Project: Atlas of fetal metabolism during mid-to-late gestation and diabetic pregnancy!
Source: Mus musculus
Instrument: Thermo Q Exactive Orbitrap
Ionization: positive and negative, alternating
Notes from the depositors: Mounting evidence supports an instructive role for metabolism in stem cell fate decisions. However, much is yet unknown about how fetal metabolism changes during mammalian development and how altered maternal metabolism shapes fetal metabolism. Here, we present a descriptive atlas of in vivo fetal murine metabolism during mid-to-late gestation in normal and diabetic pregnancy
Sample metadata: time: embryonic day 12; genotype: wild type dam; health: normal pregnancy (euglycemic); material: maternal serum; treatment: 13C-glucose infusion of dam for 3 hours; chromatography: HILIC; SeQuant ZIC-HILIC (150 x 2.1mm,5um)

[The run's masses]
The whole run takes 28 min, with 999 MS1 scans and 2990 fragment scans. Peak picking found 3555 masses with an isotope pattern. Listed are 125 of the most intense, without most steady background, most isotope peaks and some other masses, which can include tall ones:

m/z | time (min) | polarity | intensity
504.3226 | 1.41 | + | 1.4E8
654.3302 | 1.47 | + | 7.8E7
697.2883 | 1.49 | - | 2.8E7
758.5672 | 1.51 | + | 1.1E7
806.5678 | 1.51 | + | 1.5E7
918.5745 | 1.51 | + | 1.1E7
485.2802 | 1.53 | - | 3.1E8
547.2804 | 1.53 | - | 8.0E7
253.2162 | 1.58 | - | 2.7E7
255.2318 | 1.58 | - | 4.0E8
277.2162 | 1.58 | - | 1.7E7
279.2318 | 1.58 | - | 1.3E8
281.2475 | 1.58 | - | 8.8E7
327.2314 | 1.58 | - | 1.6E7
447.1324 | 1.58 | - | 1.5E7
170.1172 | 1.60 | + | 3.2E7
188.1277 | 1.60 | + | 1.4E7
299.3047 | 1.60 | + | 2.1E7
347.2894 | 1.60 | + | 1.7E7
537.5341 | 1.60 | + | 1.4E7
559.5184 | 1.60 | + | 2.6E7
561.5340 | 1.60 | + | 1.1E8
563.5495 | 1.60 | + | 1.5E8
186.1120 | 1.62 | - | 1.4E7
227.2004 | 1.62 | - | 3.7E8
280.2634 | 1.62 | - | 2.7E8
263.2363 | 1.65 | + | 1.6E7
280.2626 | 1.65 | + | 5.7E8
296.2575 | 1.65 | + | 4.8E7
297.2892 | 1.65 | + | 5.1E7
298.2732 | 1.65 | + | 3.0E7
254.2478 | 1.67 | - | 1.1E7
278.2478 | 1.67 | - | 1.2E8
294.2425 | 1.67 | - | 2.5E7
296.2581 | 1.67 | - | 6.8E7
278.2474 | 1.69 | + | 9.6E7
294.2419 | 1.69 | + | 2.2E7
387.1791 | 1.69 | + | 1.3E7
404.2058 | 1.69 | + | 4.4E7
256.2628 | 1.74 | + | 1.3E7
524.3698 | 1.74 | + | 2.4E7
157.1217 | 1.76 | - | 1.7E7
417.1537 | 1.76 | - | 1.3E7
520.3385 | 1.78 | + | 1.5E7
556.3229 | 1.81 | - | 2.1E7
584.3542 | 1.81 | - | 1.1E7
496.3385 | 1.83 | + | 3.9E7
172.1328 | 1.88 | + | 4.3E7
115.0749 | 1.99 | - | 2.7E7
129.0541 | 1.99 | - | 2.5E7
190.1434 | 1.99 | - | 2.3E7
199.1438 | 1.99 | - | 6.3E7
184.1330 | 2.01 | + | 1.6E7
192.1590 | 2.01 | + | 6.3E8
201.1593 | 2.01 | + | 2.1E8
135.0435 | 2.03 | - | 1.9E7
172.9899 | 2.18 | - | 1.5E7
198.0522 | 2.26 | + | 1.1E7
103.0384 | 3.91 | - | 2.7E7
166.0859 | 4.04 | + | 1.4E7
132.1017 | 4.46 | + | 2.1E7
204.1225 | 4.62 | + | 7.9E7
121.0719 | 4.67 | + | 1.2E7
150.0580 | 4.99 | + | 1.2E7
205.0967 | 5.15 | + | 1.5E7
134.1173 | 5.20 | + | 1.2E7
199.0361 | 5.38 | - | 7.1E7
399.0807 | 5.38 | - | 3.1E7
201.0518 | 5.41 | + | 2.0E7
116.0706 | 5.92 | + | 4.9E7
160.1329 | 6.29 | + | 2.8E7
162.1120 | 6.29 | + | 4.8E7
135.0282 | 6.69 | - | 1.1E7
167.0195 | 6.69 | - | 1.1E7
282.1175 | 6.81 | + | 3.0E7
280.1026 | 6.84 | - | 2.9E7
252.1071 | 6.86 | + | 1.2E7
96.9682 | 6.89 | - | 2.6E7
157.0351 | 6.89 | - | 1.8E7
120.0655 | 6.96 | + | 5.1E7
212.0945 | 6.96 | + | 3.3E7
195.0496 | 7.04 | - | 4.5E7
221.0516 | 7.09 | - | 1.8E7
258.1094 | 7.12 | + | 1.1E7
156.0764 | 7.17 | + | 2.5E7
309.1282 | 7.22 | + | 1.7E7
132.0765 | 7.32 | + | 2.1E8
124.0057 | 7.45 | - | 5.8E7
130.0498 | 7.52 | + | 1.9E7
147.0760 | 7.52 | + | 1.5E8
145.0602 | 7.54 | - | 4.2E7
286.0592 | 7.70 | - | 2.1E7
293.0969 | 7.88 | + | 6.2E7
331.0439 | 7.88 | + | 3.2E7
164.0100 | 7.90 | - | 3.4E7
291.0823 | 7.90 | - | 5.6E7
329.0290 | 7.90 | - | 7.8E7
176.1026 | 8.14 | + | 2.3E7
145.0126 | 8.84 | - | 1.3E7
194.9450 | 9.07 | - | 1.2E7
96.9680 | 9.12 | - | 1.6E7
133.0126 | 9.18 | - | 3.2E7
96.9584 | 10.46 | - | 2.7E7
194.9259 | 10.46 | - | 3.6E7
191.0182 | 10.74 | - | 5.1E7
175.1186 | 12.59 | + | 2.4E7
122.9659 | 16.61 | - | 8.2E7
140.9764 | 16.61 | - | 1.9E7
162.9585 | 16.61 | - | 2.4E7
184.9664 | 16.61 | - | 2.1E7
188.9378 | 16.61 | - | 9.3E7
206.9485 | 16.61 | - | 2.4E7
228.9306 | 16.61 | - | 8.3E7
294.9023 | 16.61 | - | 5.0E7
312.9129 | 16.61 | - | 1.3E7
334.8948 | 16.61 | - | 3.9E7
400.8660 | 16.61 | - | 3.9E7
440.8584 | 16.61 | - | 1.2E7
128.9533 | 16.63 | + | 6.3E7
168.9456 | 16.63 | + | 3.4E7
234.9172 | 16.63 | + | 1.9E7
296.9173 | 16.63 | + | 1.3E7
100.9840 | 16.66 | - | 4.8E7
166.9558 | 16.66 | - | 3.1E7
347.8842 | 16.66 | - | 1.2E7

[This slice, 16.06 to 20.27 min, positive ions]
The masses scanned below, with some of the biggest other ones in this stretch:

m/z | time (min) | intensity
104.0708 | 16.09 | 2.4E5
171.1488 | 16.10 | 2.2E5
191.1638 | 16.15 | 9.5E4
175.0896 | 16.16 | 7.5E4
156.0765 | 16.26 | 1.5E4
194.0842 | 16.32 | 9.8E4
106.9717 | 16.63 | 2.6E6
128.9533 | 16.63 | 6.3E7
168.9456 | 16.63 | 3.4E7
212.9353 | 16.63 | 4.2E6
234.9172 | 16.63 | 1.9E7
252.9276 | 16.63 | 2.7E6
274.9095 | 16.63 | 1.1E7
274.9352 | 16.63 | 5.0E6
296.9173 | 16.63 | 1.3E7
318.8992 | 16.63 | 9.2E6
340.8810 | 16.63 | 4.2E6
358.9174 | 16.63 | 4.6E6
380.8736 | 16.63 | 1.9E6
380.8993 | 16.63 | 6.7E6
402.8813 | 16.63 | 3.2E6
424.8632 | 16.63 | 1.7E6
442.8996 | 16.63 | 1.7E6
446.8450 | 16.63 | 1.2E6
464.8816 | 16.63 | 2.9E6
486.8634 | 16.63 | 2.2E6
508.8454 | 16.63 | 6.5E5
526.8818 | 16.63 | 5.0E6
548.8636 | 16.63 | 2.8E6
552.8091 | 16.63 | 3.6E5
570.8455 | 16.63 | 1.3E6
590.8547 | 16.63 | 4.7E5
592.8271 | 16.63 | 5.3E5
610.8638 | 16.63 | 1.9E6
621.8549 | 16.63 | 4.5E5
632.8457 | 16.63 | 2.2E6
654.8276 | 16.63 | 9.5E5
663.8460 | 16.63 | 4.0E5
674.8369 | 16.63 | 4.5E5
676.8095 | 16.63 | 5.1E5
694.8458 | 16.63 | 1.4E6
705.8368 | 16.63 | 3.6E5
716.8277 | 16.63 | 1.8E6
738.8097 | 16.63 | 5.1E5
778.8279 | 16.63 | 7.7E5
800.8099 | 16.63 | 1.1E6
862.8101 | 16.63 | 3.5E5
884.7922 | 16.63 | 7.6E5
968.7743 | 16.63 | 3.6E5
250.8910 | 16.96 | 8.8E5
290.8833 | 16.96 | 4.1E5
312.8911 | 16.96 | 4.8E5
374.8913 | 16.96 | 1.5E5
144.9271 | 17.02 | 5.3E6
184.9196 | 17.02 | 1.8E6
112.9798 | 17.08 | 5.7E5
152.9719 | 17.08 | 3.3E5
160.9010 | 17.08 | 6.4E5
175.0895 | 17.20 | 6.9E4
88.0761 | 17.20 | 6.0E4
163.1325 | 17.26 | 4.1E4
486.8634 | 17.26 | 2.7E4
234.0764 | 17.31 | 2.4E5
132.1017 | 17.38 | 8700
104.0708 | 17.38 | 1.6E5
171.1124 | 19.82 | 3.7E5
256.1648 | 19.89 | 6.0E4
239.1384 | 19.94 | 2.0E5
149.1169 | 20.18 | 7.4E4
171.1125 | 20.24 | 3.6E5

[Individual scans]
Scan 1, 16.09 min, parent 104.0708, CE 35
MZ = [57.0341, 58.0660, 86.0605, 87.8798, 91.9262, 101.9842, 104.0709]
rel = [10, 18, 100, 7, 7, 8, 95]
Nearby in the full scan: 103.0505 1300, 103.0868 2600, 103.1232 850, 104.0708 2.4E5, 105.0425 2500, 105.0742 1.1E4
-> [M+H]+ of C4H9NO2; best candidate, uncertain: 3-aminoisobutanoic acid, CC(CN)C(=O)O. (p = 0.62).
Assigned peaks:
- 104.0709 C4H10NO2+ (precursor)
- 86.0605 C4H8NO+ (loss of H2O)
- 58.0660 C3H8N+ (loss of CH2O2)
- 57.0341 C3H5O+ (loss of CH5NO)
Chance of each structure for C4H9NO2 [M+H]+:
- 3-aminoisobutanoic acid, CC(CN)C(=O)O 62%
- not listed 38%

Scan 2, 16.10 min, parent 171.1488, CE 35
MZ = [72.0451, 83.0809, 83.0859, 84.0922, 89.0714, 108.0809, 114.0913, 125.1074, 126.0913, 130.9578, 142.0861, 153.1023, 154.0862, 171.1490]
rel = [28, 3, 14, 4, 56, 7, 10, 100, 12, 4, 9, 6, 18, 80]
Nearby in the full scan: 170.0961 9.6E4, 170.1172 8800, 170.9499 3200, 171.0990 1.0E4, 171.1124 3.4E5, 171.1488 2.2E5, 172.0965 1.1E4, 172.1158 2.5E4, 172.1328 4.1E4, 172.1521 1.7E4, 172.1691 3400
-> C9H19N2O+; most likely C9H18N2O as [M+H]+. No structure assigned. (p = 0.79) The spectrum may be mixed.
Assigned peaks:
- 171.1490 C9H19N2O+ (precursor)
- 126.0913 C7H12NO+ (loss of C2H7N)
- 125.1074 C7H13N2+ (loss of C2H6O)
- 114.0913 C6H12NO+ (loss of C3H7N)
- 108.0809 C7H10N+
- 89.0714 C3H9N2O+ (loss of C6H10)
- 83.0859 C6H11+ (loss of C3H8N2O)
- 72.0451 C3H6NO+ (loss of C6H13N)

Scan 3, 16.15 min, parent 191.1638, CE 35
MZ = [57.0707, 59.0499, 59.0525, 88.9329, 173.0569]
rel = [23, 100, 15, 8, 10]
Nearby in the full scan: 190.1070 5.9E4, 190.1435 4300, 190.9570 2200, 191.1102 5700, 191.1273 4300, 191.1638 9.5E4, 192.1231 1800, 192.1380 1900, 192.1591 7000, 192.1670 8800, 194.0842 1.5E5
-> C10H23O3+; most likely C10H22O3 as [M+H]+. No structure assigned. (p = 0.86).
Assigned peaks:
- 59.0499 C3H7O+ (loss of C7H16O2)
- 57.0707 C4H9+ (loss of C6H14O3)
Chance of each structure for C10H22O3 [M+H]+:
- 3-(3-butoxypropoxy)propan-1-ol, CCCCOCCCOCCCO (in silico) 11%
- 3-[3-(2-methylpropoxy)propoxy]propan-1-ol, CC(C)COCCCOCCCO 4%
- not listed 85%

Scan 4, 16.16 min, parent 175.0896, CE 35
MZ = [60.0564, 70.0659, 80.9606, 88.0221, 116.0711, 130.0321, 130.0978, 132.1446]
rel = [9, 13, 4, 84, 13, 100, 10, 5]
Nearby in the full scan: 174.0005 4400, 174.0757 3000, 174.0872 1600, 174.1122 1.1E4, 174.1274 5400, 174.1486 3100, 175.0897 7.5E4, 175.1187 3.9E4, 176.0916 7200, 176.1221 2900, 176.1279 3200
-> [M+H]+ of C7H14N2OS; best candidate, uncertain: N,N-dimethylmorpholine-4-carbothioamide, CN(C)C(=S)N1CCOCC1. (p = 0.57).
Assigned peaks:
- 130.0321 C5H8NOS+ (loss of C2H7N)
- 88.0221 C3H6NS+ (loss of C4H9NO)
- 70.0659 C4H8N+ (loss of C3H7NOS)
Chance of each structure for C7H14N2OS [M+H]+:
- N,N-dimethylmorpholine-4-carbothioamide, CN(C)C(=S)N1CCOCC1 57%
- not listed 43%

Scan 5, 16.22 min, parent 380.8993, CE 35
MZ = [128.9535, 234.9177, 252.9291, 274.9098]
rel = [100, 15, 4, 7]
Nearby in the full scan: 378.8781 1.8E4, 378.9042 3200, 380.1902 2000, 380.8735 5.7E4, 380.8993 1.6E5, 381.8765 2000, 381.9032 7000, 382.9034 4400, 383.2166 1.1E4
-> Reads as inorganic or metal-containing ion. (p = 0.80)

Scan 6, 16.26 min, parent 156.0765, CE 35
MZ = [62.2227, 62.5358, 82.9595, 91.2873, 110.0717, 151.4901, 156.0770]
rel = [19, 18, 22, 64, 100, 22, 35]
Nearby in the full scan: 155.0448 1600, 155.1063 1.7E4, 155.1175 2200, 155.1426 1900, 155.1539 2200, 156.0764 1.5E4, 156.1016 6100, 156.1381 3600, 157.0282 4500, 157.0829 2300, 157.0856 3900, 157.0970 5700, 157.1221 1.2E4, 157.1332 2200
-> The ion is C6H10N3O2+. This scan alone may not settle the call. Some main peaks are unassigned, so the spectrum may be mixed.

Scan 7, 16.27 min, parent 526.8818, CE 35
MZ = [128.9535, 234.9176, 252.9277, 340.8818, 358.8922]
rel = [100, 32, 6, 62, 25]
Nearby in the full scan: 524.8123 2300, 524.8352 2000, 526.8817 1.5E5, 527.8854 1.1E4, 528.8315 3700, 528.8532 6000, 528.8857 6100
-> Reads as inorganic or metal-containing ion. (p = 0.80)

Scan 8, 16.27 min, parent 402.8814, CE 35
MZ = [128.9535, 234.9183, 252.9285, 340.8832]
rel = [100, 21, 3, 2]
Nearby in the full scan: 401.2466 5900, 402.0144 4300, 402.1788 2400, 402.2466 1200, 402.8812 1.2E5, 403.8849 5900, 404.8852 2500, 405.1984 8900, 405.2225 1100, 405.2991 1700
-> Reads as inorganic or metal-containing ion. (p = 0.80)

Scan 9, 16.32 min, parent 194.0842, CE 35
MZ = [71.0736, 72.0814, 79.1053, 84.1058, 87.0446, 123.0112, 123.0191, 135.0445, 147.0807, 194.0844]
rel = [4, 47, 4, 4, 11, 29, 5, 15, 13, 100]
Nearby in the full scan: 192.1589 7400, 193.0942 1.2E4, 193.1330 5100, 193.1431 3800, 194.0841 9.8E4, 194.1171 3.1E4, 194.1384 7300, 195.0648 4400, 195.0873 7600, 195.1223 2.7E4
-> Tentative composition C7H16NO3S+. (p = 0.77).
Assigned peaks:
- 194.0844 C7H16NO3S+ (precursor)
- 123.0112 C3H7O3S+ (loss of C4H9N)
- 87.0446 C4H7O2+ (loss of C3H9NOS)
- 72.0814 C4H10N+ (loss of C3H6O3S)

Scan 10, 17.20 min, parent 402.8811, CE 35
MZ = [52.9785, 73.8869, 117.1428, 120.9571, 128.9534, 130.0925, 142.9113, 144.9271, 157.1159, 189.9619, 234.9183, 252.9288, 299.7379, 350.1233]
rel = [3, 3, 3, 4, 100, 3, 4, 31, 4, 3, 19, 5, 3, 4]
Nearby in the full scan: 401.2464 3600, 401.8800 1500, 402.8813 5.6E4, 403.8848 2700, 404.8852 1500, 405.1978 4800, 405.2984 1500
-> Reads as inorganic or metal-containing ion. (p = 0.80)

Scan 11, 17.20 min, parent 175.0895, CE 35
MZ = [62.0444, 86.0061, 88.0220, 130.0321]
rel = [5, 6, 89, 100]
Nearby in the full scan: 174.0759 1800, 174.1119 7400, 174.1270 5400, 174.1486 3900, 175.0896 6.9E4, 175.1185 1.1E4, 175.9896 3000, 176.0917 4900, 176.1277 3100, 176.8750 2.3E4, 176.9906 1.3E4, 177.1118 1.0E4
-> [M+H]+ of C7H14N2OS; best candidate, uncertain: N,N-dimethylmorpholine-4-carbothioamide, CN(C)C(=S)N1CCOCC1. (p = 0.59).
Assigned peaks:
- 130.0321 C5H8NOS+ (loss of C2H7N)
- 88.0220 C3H6NS+ (loss of C4H9NO)
- 86.0061 C3H4NS+ (loss of C4H11NO)
Chance of each structure for C7H14N2OS [M+H]+:
- N,N-dimethylmorpholine-4-carbothioamide, CN(C)C(=S)N1CCOCC1 59%
- not listed 41%

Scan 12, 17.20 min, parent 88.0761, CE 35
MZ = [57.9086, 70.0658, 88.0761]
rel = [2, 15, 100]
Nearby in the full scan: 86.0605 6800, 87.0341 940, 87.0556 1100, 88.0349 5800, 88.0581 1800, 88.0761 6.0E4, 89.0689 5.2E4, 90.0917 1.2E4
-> C4H10NO+; most likely C4H9NO as [M+H]+. No structure assigned. This scan alone may not settle the call. (p = 0.85).
Assigned peaks:
- 88.0761 C4H10NO+ (precursor)
- 70.0658 C4H8N+ (loss of H2O)
Chance of each structure for C4H9NO [M+H]+:
- Morpholine, C1COCCN1 19%
- 2-(1-Aziridinyl)ethanol, OCCN1CC1 16%
- not listed 65%

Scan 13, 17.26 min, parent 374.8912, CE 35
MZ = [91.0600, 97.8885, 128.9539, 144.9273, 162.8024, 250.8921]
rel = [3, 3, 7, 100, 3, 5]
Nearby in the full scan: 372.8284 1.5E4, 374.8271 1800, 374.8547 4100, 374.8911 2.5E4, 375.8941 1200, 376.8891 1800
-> Reads as inorganic or metal-containing ion. (p = 0.80)

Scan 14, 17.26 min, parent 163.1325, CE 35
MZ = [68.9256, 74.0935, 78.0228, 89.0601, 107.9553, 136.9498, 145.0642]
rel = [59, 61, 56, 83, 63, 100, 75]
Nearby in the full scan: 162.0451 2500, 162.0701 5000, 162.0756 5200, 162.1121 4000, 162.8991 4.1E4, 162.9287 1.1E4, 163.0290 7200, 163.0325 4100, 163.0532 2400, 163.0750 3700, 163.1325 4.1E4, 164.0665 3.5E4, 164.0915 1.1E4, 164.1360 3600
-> C8H19O3+; most likely C8H18O3 as [M+H]+. No structure assigned. Some main peaks are unassigned, so the spectrum may be mixed. The spectrum may be mixed.

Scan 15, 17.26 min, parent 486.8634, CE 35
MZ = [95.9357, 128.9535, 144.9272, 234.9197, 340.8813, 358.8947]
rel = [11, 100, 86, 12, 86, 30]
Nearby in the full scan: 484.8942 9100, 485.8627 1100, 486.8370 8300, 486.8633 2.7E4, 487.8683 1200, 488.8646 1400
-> Reads as inorganic or metal-containing ion. (p = 0.80)

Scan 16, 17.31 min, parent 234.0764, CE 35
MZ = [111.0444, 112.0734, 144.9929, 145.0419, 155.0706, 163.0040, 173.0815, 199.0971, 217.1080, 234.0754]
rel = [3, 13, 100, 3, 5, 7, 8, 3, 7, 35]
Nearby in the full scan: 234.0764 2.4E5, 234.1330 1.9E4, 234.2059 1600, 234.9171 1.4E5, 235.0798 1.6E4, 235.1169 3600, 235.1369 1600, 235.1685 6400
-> [M+Na]+ of C7H17NO4S; best candidate, uncertain: C[N+](C)(CCO)CCCS(=O)(=O)[O-]. (p = 0.59). Likely class: Organic sulfonic acids and derivatives.
Assigned peaks:
- 234.0754 C7H17NNaO4S+ (precursor)
- 163.0040 C3H8NaO4S+ (loss of C4H9N)
- 144.9929 C3H6NaO3S+ (loss of C4H11NO)
- 112.0734 C4H11NNaO+ (loss of C3H6O3S)
Chance of each structure for C7H17NO4S [M+Na]+:
- C[N+](C)(CCO)CCCS(=O)(=O)[O-] 59%
- not listed 41%

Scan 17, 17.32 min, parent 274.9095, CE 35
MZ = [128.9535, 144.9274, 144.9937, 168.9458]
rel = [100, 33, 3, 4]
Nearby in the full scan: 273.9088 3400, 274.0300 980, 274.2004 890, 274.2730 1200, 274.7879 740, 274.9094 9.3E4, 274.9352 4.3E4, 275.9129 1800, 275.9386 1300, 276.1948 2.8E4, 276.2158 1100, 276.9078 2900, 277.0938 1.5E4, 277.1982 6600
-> Reads as inorganic or metal-containing ion. (p = 0.80)

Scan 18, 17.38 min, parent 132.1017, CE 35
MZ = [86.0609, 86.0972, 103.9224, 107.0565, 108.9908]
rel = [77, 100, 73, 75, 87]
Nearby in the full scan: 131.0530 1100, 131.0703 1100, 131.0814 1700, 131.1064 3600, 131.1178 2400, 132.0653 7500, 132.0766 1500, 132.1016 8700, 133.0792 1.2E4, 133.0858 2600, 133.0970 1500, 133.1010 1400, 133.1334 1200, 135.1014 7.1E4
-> C6H14NO2+; most likely C6H13NO2 as [M+H]+. No structure assigned. Some main peaks are unassigned, so the spectrum may be mixed. The spectrum may be mixed.

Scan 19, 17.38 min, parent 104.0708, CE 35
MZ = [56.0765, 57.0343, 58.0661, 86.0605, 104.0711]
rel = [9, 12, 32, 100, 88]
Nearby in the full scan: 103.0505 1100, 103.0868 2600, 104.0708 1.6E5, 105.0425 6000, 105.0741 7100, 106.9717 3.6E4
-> [M+H]+ of C4H9NO2; best candidate, uncertain: 3-aminoisobutanoic acid, CC(CN)C(=O)O. (p = 0.62).
Assigned peaks:
- 104.0711 C4H10NO2+ (precursor)
- 86.0605 C4H8NO+ (loss of H2O)
- 58.0661 C3H8N+ (loss of CH2O2)
- 57.0343 C3H5O+ (loss of CH5NO)
Chance of each structure for C4H9NO2 [M+H]+:
- 3-aminoisobutanoic acid, CC(CN)C(=O)O 62%
- not listed 38%

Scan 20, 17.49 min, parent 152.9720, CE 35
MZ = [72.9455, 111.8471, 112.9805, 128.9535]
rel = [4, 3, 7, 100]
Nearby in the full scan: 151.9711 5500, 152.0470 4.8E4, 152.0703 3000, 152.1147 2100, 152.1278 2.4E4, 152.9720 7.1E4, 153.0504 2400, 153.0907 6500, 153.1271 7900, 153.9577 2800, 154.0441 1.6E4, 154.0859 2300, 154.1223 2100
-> Reads as inorganic or metal-containing ion. (p = 0.65)

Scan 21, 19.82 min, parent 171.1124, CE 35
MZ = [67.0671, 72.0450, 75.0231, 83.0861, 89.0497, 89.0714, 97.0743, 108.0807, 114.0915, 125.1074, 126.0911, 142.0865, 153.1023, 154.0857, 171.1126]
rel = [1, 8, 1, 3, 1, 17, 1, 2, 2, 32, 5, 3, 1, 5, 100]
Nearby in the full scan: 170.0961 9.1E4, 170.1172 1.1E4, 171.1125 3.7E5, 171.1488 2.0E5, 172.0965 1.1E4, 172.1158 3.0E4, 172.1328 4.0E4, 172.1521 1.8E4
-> The ion is C8H15N2O2+. (p = 0.99).
Assigned peaks:
- 171.1126 C8H15N2O2+ (precursor)
- 154.0857 C8H12NO2+ (loss of NH3)
- 142.0865 C7H12NO2+ (loss of CH3N)
- 126.0911 C7H12NO+ (loss of CH3NO)
- 125.1074 C7H13N2+ (loss of CH2O2)
- 114.0915 C6H12NO+ (loss of C2H3NO)
- 108.0807 C7H10N+ (loss of CH5NO2)
- 89.0714 C3H9N2O+ (loss of C5H6O)
- 83.0861 C6H11+ (loss of C2H4N2O2)
- 72.0450 C3H6NO+ (loss of C5H9NO)
Chance of each structure for C8H14N2O2 [M+H]+:
- 1,5-diazecane-2,6-dione, O=C1CCCCNC(=O)CCN1 10%
- not listed 90%

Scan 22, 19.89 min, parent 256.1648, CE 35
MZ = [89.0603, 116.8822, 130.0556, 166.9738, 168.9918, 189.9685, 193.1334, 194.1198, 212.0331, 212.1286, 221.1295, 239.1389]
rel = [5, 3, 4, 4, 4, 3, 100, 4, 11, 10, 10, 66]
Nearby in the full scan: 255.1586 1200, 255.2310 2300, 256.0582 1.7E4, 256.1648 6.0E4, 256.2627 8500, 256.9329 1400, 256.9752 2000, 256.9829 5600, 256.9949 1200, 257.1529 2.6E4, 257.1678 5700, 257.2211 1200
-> C12H22N3O3+; most likely C12H18N2O3 as [M+NH4]+. No structure assigned. (p = 0.94).
Assigned peaks:
- 239.1389 C12H19N2O3+ (loss of NH3)
- 221.1295 C12H17N2O2+ (loss of H2O + NH3)
- 212.1286 C11H18NO3+ (loss of CH4N2)
- 193.1334 C11H17N2O+ (loss of CH5NO2)

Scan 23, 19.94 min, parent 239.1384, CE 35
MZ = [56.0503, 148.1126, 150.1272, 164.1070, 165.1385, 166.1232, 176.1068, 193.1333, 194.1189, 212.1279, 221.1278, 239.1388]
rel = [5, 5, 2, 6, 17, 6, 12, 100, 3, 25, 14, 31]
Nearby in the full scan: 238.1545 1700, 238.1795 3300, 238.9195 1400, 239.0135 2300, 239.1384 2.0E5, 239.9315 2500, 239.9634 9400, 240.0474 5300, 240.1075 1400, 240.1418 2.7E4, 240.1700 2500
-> The ion is C12H19N2O3+. (p = 0.98). Likely class: Carboxylic acids and derivatives.
Assigned peaks:
- 239.1388 C12H19N2O3+ (precursor)
- 221.1278 C12H17N2O2+ (loss of H2O)
- 212.1279 C11H18NO3+ (loss of HCN)
- 193.1333 C11H17N2O+ (loss of CH2O2)
- 176.1068 C11H14NO+ (loss of CH5NO2)
- 166.1232 C10H16NO+ (loss of C2H3NO2)
- 165.1385 C10H17N2+ (loss of C2H2O3)
- 164.1070 C10H14NO+ (loss of C2H5NO2)
- 148.1126 C10H14N+ (loss of C2H5NO3)
- 56.0503 C3H6N+ (loss of C9H13NO3)

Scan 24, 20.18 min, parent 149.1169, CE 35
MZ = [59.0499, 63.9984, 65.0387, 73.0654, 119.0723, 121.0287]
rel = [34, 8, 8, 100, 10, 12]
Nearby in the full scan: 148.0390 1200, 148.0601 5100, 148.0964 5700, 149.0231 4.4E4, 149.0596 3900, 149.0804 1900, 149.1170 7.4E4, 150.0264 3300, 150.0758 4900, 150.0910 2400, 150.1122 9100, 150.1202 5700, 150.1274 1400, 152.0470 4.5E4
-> C7H17O3+; most likely C7H16O3 as [M+H]+. No structure assigned. (p = 0.97). Likely class: Organooxygen compounds.
Assigned peaks:
- 73.0654 C4H9O+ (loss of C3H8O2)
- 65.0387 C5H5+
- 59.0499 C3H7O+ (loss of C4H10O2)
Chance of each structure for C7H16O3 [M+H]+:
- 1-(1-methoxypropan-2-yloxy)propan-2-ol, COCC(C)OCC(C)O 21%
- 2-(2-methoxypropoxy)propan-1-ol, COC(C)COC(C)CO 3%
- not listed 76%

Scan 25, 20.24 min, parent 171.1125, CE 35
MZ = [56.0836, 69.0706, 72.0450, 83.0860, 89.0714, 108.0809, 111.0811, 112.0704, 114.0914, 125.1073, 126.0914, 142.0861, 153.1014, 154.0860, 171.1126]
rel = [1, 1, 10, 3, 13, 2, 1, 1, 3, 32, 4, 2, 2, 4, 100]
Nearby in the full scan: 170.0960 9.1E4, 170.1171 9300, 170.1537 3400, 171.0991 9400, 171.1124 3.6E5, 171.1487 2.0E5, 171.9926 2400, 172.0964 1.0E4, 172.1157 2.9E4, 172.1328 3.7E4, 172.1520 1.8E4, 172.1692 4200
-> The ion is C8H15N2O2+. (p = 0.99).
Assigned peaks:
- 171.1126 C8H15N2O2+ (precursor)
- 154.0860 C8H12NO2+ (loss of NH3)
- 153.1014 C8H13N2O+ (loss of H2O)
- 142.0861 C7H12NO2+ (loss of CH3N)
- 126.0914 C7H12NO+ (loss of CH3NO)
- 125.1073 C7H13N2+ (loss of CH2O2)
- 114.0914 C6H12NO+ (loss of C2H3NO)
- 108.0809 C7H10N+ (loss of CH5NO2)
- 89.0714 C3H9N2O+ (loss of C5H6O)
- 83.0860 C6H11+ (loss of C2H4N2O2)
- 72.0450 C3H6NO+ (loss of C5H9NO)
Chance of each structure for C8H14N2O2 [M+H]+:
- 1,5-diazecane-2,6-dione, O=C1CCCCNC(=O)CCN1 10%
- not listed 90%

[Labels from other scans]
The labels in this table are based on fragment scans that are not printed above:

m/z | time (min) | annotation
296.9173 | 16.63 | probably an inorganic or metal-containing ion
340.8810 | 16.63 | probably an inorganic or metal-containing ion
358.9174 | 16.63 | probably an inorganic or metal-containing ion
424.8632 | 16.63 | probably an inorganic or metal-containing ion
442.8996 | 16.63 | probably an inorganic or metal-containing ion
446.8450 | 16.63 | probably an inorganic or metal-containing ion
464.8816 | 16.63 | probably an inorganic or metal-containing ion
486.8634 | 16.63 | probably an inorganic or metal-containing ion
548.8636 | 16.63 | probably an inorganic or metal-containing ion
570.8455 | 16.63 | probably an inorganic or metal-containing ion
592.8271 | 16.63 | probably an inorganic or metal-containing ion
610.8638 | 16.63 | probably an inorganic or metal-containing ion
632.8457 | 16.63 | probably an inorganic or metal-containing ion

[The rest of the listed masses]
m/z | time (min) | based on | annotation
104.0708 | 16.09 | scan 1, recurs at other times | tentatively 3-aminoisobutanoic acid, C4H9NO2 [M+H]+ (perhaps background, or a peak's tail)
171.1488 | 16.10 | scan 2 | probably C9H18N2O [M+H]+ (the spectrum may be mixed)
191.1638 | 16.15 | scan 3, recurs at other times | probably C10H22O3 [M+H]+ (perhaps background, or a peak's tail)
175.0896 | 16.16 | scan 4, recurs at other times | tentatively N,N-dimethylmorpholine-4-carbothioamide, C7H14N2OS [M+H]+ (perhaps background, or a peak's tail)
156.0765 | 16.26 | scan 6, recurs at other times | probably C6H10N3O2+ (the spectrum may be mixed) (perhaps background, or a peak's tail)
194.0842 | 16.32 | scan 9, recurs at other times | tentatively C7H16NO3S+ (perhaps background, or a peak's tail)
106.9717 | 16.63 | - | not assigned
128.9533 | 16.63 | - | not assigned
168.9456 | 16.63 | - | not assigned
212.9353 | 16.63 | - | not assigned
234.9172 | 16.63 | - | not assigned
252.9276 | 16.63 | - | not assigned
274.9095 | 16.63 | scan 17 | probably an inorganic or metal-containing ion
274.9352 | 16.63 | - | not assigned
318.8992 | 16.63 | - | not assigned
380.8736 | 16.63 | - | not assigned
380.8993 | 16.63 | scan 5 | probably an inorganic or metal-containing ion
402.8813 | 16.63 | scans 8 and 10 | probably an inorganic or metal-containing ion
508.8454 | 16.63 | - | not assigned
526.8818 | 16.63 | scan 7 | probably an inorganic or metal-containing ion
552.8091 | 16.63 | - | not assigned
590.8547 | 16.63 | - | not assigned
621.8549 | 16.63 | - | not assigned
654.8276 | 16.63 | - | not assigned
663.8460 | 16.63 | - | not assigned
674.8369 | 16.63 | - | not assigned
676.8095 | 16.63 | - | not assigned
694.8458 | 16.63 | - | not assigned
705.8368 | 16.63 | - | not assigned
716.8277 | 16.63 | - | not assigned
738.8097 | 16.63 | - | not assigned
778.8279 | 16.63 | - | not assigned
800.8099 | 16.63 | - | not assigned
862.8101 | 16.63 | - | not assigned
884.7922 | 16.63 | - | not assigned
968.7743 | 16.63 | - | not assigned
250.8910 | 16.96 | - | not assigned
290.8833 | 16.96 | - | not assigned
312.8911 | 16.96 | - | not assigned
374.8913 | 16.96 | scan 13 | probably an inorganic or metal-containing ion
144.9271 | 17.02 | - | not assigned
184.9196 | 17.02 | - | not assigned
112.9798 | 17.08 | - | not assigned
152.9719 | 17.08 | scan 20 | probably an inorganic or metal-containing ion
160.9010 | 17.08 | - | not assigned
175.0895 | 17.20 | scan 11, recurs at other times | tentatively N,N-dimethylmorpholine-4-carbothioamide, C7H14N2OS [M+H]+ (perhaps background, or a peak's tail)
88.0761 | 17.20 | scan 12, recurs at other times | probably C4H9NO [M+H]+ (perhaps background, or a peak's tail)
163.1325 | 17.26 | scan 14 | probably C8H18O3 [M+H]+ (the spectrum may be mixed)
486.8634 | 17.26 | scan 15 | probably an inorganic or metal-containing ion
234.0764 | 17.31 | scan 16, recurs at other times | tentatively C[N+](C)(CCO)CCCS(=O)(=O)[O-], C7H17NO4S [M+Na]+, usually a lab contaminant (perhaps background, or a peak's tail)
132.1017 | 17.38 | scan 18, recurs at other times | probably C6H13NO2 [M+H]+ (the spectrum may be mixed) (perhaps background, or a peak's tail)
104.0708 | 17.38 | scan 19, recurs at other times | tentatively 3-aminoisobutanoic acid, C4H9NO2 [M+H]+ (perhaps background, or a peak's tail)
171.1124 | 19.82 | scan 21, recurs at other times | C8H15N2O2+ (perhaps background, or a peak's tail)
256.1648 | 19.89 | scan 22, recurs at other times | probably C12H18N2O3 [M+NH4]+ (perhaps background, or a peak's tail)
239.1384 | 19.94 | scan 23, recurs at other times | C12H19N2O3+ (perhaps background, or a peak's tail)
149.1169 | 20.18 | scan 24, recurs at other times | probably C7H16O3 [M+H]+ (perhaps background, or a peak's tail)
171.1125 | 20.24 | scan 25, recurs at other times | C8H15N2O2+ (perhaps background, or a peak's tail)